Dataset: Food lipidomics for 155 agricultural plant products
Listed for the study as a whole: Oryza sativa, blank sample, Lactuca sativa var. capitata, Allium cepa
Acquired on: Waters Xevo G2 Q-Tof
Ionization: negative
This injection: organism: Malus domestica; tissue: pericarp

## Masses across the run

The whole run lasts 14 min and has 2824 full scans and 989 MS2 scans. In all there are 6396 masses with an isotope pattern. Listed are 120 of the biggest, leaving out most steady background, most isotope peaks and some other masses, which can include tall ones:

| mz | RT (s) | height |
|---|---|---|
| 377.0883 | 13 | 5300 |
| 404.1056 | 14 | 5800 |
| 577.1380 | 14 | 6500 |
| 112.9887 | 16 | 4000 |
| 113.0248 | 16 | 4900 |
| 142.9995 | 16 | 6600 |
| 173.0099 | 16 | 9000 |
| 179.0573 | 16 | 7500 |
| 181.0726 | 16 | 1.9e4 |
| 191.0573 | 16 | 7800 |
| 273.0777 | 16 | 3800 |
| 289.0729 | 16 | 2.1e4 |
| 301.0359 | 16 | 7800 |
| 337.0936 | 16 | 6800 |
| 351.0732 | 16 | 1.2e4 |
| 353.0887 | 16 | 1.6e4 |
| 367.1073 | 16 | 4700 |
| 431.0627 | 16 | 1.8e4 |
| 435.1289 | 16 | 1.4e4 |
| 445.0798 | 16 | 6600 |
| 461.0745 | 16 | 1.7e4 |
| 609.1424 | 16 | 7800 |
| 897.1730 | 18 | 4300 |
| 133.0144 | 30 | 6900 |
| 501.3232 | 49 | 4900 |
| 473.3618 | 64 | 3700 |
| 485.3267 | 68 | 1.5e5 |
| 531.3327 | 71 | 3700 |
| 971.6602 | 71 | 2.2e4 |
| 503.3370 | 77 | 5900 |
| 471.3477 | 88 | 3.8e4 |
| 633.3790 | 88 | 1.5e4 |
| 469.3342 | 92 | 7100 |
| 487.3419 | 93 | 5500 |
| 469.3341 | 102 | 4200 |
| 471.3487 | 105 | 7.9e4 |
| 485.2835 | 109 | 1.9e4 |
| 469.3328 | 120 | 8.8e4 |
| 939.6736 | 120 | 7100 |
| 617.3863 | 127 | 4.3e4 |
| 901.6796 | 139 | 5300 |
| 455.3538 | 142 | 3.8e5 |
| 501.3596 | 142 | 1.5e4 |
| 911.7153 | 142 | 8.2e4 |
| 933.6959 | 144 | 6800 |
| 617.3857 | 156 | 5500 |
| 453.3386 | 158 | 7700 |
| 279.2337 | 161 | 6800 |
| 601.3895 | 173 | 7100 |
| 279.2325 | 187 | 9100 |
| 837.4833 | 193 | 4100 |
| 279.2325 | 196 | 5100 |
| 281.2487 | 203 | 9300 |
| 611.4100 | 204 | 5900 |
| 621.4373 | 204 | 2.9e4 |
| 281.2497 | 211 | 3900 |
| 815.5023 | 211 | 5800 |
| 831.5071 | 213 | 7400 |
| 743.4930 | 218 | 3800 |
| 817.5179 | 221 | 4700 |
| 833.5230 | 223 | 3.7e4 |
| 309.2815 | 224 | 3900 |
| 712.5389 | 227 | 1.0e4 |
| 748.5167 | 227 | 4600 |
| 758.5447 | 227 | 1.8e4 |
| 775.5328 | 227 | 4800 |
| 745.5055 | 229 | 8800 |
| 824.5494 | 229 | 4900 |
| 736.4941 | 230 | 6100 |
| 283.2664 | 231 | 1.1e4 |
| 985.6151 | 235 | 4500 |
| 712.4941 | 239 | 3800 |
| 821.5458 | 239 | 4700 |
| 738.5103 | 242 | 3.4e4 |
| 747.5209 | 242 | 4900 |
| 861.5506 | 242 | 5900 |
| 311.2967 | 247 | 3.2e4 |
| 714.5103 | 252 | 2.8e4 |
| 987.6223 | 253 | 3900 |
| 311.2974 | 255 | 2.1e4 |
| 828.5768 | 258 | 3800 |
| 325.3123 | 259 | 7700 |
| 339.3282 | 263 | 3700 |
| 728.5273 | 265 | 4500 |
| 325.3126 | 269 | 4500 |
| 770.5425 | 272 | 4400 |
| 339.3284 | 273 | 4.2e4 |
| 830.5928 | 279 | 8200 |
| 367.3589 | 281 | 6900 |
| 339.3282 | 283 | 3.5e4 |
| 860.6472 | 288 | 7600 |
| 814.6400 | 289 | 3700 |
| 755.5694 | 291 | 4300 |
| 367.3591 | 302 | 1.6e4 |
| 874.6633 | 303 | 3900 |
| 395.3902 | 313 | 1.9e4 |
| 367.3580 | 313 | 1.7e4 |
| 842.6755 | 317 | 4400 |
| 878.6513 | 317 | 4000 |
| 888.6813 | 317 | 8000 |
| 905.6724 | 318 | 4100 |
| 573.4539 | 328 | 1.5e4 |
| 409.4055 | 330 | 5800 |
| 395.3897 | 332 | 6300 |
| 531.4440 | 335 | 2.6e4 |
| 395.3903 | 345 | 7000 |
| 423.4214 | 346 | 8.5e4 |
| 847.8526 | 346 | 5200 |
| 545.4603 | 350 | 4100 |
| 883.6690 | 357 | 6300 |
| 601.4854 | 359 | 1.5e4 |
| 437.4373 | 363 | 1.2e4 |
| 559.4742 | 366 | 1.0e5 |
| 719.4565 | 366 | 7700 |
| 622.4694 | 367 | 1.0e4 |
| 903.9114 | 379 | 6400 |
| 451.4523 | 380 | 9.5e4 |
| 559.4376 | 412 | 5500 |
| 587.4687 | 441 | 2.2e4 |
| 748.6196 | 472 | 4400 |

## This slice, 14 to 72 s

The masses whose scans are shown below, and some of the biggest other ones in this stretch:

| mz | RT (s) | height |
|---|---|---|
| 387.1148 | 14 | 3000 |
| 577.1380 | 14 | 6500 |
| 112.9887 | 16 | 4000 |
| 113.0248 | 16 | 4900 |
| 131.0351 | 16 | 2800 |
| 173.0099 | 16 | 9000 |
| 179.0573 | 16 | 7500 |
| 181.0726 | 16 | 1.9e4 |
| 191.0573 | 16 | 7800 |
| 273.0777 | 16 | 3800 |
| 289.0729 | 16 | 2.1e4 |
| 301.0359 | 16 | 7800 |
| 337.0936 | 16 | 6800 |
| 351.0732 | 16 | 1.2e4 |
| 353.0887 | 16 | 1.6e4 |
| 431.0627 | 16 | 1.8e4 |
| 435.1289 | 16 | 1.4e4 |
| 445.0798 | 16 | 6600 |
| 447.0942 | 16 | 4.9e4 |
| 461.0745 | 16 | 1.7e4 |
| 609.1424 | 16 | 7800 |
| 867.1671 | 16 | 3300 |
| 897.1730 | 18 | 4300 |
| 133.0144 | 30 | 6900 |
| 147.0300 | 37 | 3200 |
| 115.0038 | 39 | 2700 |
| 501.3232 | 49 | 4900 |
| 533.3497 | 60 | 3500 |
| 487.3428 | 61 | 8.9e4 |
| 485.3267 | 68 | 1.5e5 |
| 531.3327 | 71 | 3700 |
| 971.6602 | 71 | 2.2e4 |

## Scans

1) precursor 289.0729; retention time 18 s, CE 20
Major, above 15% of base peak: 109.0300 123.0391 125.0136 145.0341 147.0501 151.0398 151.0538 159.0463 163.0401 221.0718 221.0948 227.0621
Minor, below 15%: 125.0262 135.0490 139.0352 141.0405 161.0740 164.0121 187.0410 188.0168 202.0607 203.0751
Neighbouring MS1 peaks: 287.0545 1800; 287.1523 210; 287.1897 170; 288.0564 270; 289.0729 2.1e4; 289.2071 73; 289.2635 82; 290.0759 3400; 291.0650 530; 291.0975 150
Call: Best ion formula, uncertain: C15H13O6-. A better scan would help confirm this. Some main peaks are unassigned, so the spectrum may be mixed.

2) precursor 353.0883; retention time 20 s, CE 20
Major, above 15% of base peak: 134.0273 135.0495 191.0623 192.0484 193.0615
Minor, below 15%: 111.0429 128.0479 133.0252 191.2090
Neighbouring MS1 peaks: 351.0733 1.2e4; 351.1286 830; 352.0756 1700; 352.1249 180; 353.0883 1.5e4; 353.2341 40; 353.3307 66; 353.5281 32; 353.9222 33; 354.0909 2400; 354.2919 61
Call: The ion is C16H17O9-. Some main peaks are unassigned, so the spectrum may be mixed.

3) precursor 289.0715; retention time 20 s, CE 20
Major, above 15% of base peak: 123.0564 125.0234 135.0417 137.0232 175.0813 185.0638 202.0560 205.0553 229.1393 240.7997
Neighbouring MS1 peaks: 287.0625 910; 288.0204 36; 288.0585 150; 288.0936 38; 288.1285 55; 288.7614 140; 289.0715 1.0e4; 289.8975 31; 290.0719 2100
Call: Likely formula C15H14O6 ([M-H]-, ion C15H13O6-). Some main peaks are unassigned, so the spectrum may be mixed.

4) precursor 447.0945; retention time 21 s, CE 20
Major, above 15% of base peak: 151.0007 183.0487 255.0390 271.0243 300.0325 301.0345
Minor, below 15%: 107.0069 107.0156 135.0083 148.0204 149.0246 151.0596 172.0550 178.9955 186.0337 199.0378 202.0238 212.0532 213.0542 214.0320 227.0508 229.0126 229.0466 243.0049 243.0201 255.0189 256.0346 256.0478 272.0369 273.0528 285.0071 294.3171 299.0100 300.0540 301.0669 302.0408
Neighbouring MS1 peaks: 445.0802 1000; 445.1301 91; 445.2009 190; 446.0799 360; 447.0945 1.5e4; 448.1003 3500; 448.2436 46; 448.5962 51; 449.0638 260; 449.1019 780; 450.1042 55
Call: [M-H]- of C21H20O11; a weak lead is quercitrin, CC1OC(Oc2c(-c3ccc(O)c(O)c3)oc3cc(O)cc(O)c3c2=O)C(O)C(O)C1O or something close to it. (p = 0.64).
Peak assignments:
- 149.0246: C8H5O3-
- 255.0390: C7H11O10-
- 301.0345: C15H9O7-

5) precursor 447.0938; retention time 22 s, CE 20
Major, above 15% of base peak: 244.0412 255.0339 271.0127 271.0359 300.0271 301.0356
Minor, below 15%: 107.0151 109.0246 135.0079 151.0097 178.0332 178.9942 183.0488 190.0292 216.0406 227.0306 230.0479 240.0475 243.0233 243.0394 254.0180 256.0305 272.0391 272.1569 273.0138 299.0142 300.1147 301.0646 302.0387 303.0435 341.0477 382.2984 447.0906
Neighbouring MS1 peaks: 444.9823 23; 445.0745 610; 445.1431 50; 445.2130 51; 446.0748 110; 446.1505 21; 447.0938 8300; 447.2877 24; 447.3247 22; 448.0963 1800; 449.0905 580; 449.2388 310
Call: Likely formula C21H20O11 ([M-H]-, ion C21H19O11-). (p = 0.97). Class: Flavonoids.
Peak assignments:
- 255.0339: C7H11O10-
- 271.0127: C10H7O9-
- 301.0356: C15H9O7-
- 447.0906: precursor
Ranked candidates for C21H20O11 [M-H]-:
- quercetin 3-O-rhamnofuranoside, CC(O)C1OC(Oc2c(-c3ccc(O)c(O)c3)oc3cc(O)cc(O)c3c2=O)C(O)C1O (9%)
- CC1OC(Oc2c(-c3ccc(O)c(O)c3O)oc3cc(O)ccc3c2=O)C(O)C(O)C1O (5%)
- other (86%)

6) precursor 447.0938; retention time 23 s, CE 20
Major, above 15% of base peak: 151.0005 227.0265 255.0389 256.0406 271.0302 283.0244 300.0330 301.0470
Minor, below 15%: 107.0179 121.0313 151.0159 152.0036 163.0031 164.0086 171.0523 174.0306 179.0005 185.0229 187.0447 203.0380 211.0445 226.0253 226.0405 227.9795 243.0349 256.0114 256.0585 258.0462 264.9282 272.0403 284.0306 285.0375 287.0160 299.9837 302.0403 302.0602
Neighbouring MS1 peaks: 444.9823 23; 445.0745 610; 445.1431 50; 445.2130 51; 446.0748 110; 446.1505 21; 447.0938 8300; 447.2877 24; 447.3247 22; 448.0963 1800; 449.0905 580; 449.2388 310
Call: The ion is C21H19O11-. Some main peaks are unassigned, so the spectrum may be mixed.

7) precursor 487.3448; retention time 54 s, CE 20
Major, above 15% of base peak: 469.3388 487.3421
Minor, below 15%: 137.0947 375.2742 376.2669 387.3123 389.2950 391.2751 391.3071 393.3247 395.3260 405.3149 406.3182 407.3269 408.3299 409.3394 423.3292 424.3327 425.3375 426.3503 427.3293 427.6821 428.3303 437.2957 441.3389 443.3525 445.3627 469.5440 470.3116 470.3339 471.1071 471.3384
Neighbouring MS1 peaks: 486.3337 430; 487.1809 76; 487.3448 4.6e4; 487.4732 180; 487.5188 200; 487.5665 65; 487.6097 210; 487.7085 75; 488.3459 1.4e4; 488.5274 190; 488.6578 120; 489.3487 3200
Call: The ion is C30H47O5-. (p = 0.98). Class: Prenol lipids. A better scan would help confirm this.
Peak assignments:
- 375.2742: C27H35O-
- 423.3292: C29H43O2-
- 441.3389: C29H45O3-
- 443.3525: C29H47O3-
- 469.3388: C30H45O4-
- 487.3421: precursor

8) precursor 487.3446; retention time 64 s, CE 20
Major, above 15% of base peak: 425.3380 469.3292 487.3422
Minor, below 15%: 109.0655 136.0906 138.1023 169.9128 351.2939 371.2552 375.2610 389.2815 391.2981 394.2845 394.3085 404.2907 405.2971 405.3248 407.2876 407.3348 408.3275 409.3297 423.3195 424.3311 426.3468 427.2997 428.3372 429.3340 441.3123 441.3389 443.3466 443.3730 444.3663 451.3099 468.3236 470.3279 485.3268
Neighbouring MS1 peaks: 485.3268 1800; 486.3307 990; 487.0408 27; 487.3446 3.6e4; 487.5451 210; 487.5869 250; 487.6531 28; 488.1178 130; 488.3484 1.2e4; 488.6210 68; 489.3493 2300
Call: The ion is C30H47O5-. (p = 0.98). Class: Prenol lipids. A better scan would help confirm this.
Peak assignments:
- 109.0655: C7H9O-
- 391.2981: C28H39O-
- 407.3348: C29H43O-
- 441.3389: C29H45O3-
- 469.3292: C30H45O4-
- 487.3422: precursor

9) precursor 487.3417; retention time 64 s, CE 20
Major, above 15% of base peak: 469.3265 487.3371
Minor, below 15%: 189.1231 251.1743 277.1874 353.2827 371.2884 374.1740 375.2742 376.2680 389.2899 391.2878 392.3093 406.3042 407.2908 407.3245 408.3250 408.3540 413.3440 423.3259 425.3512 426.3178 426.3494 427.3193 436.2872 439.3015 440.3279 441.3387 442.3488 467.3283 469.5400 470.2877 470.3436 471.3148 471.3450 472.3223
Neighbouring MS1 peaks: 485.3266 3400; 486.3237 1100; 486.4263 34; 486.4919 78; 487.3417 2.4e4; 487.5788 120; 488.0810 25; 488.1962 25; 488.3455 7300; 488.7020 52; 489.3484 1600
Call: Mass differences fit CH2O2 to 441.3387, C2H4O2 to 427.3193, CH2O2 + H2O to 423.3259.

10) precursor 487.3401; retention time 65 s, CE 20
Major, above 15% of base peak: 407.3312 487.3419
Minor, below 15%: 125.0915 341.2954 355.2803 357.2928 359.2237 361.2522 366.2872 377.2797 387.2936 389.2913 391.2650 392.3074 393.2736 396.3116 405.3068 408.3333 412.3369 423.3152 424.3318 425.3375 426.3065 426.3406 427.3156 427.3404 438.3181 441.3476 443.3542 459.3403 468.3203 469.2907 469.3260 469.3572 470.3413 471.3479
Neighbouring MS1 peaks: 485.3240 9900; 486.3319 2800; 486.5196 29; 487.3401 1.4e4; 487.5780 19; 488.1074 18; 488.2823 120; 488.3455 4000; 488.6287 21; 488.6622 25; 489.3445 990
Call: Best ion formula, uncertain: C30H47O5-.

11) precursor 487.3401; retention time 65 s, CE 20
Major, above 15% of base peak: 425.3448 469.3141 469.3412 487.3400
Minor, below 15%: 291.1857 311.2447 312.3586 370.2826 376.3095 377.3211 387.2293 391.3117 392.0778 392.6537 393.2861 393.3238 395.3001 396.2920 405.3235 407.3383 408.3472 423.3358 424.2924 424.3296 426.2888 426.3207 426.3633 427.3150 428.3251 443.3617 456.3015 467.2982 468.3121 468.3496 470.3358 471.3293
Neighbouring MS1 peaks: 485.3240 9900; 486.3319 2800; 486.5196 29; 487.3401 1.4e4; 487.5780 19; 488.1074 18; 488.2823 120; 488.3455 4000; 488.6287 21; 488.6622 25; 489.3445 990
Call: Best ion formula, uncertain: C30H47O5-.

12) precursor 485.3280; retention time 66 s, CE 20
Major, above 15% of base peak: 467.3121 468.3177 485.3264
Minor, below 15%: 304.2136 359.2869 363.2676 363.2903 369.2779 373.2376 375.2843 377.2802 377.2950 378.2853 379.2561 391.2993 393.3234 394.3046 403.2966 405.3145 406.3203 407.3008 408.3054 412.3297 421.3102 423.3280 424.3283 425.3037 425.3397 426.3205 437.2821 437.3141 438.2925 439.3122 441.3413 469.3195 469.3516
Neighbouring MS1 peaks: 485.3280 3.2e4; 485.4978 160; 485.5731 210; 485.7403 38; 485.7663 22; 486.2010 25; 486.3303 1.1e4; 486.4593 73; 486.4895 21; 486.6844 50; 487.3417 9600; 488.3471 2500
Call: The ion is C30H45O5-.

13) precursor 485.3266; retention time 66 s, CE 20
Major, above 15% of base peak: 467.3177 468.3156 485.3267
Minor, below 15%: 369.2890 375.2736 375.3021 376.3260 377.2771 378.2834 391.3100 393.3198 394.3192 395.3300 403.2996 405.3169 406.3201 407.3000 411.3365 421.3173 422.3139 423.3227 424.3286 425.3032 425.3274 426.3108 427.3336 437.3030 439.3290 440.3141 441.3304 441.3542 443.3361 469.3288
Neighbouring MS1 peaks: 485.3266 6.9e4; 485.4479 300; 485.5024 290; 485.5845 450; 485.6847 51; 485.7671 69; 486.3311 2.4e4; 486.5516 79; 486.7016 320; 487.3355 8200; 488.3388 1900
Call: The ion is C30H45O5-. A better scan would help confirm this. (p = 0.96).
Peak assignments:
- 393.3198: C28H41O-
- 405.3169: C29H41O-
- 407.3000: C28H39O2-
- 425.3032: C28H41O3-
- 437.3030: C29H41O3-
- 467.3177: C30H43O4-
- 485.3267: precursor

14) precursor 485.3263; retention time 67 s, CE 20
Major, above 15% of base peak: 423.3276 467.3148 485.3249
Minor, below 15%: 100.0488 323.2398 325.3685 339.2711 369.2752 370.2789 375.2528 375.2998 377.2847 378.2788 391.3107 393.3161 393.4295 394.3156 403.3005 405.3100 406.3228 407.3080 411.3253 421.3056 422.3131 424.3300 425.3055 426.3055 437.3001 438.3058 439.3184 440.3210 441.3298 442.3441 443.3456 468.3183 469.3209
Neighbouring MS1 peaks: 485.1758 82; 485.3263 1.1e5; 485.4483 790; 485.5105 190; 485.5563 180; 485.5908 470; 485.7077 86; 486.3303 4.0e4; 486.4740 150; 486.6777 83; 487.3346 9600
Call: The ion is C30H45O5-. A better scan would help confirm this. (p = 0.96).
Peak assignments:
- 375.2528: C23H35O4-
- 377.2847: C27H37O-
- 393.3161: C28H41O-
- 423.3276: C29H43O2-
- 425.3055: C28H41O3-
- 439.3184: C29H43O3-
- 467.3148: C30H43O4-
- 485.3249: precursor

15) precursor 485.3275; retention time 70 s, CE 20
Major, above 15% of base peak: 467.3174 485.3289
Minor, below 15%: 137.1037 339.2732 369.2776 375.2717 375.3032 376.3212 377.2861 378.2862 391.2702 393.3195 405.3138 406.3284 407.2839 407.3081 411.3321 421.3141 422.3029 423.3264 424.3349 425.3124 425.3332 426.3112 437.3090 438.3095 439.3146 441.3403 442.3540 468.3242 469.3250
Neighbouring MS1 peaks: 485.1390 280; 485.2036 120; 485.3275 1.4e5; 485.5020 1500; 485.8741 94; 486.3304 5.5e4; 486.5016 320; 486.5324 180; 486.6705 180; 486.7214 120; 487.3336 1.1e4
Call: The ion is C30H45O5-. (p = 1.00). Class: Prenol lipids.
Peak assignments:
- 369.2776: C25H37O2-
- 377.2861: C27H37O-
- 393.3195: C28H41O-
- 405.3138: C29H41O-
- 407.2839: C24H39O5-
- 421.3141: C29H41O2-
- 423.3264: C29H43O2-
- 437.3090: C29H41O3-
- 441.3403: C29H45O3-
- 467.3174: C30H43O4-
- 485.3289: precursor

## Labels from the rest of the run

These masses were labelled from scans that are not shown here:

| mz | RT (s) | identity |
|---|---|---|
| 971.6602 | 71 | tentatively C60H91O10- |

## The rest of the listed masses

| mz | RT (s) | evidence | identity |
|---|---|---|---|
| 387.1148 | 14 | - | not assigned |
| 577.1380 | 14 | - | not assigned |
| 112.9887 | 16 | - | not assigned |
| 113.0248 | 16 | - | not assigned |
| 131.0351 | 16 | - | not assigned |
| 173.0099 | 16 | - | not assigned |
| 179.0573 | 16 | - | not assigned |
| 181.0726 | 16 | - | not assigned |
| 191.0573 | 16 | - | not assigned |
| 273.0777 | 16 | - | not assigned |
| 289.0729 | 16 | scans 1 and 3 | probably C15H14O6 [M-H]- (the spectrum may be mixed) |
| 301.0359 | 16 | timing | probably an in-source fragment of the molecule that gives 447.0942 (tentatively quercitrin or an isomer) |
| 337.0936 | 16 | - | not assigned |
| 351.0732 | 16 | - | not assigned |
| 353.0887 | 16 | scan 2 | probably C16H17O9- (the spectrum may be mixed) |
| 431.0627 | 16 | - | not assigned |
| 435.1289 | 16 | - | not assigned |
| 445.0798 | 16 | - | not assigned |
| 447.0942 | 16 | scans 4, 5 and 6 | tentatively quercitrin or an isomer, C21H20O11 [M-H]- |
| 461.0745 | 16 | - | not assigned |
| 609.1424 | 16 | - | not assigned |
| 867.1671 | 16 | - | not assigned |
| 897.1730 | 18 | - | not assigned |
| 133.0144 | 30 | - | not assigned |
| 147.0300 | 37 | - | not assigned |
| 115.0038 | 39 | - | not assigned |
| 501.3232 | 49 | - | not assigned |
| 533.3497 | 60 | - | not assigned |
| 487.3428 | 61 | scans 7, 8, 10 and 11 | probably C30H47O5- |
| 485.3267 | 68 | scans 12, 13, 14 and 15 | probably C30H45O5- |
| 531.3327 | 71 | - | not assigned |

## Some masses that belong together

- At 16 s, 2 masses probably come from one molecule, tentatively quercitrin or an isomer (C21H20O11): 447.0942 [M-H]- and 301.0359 fragment.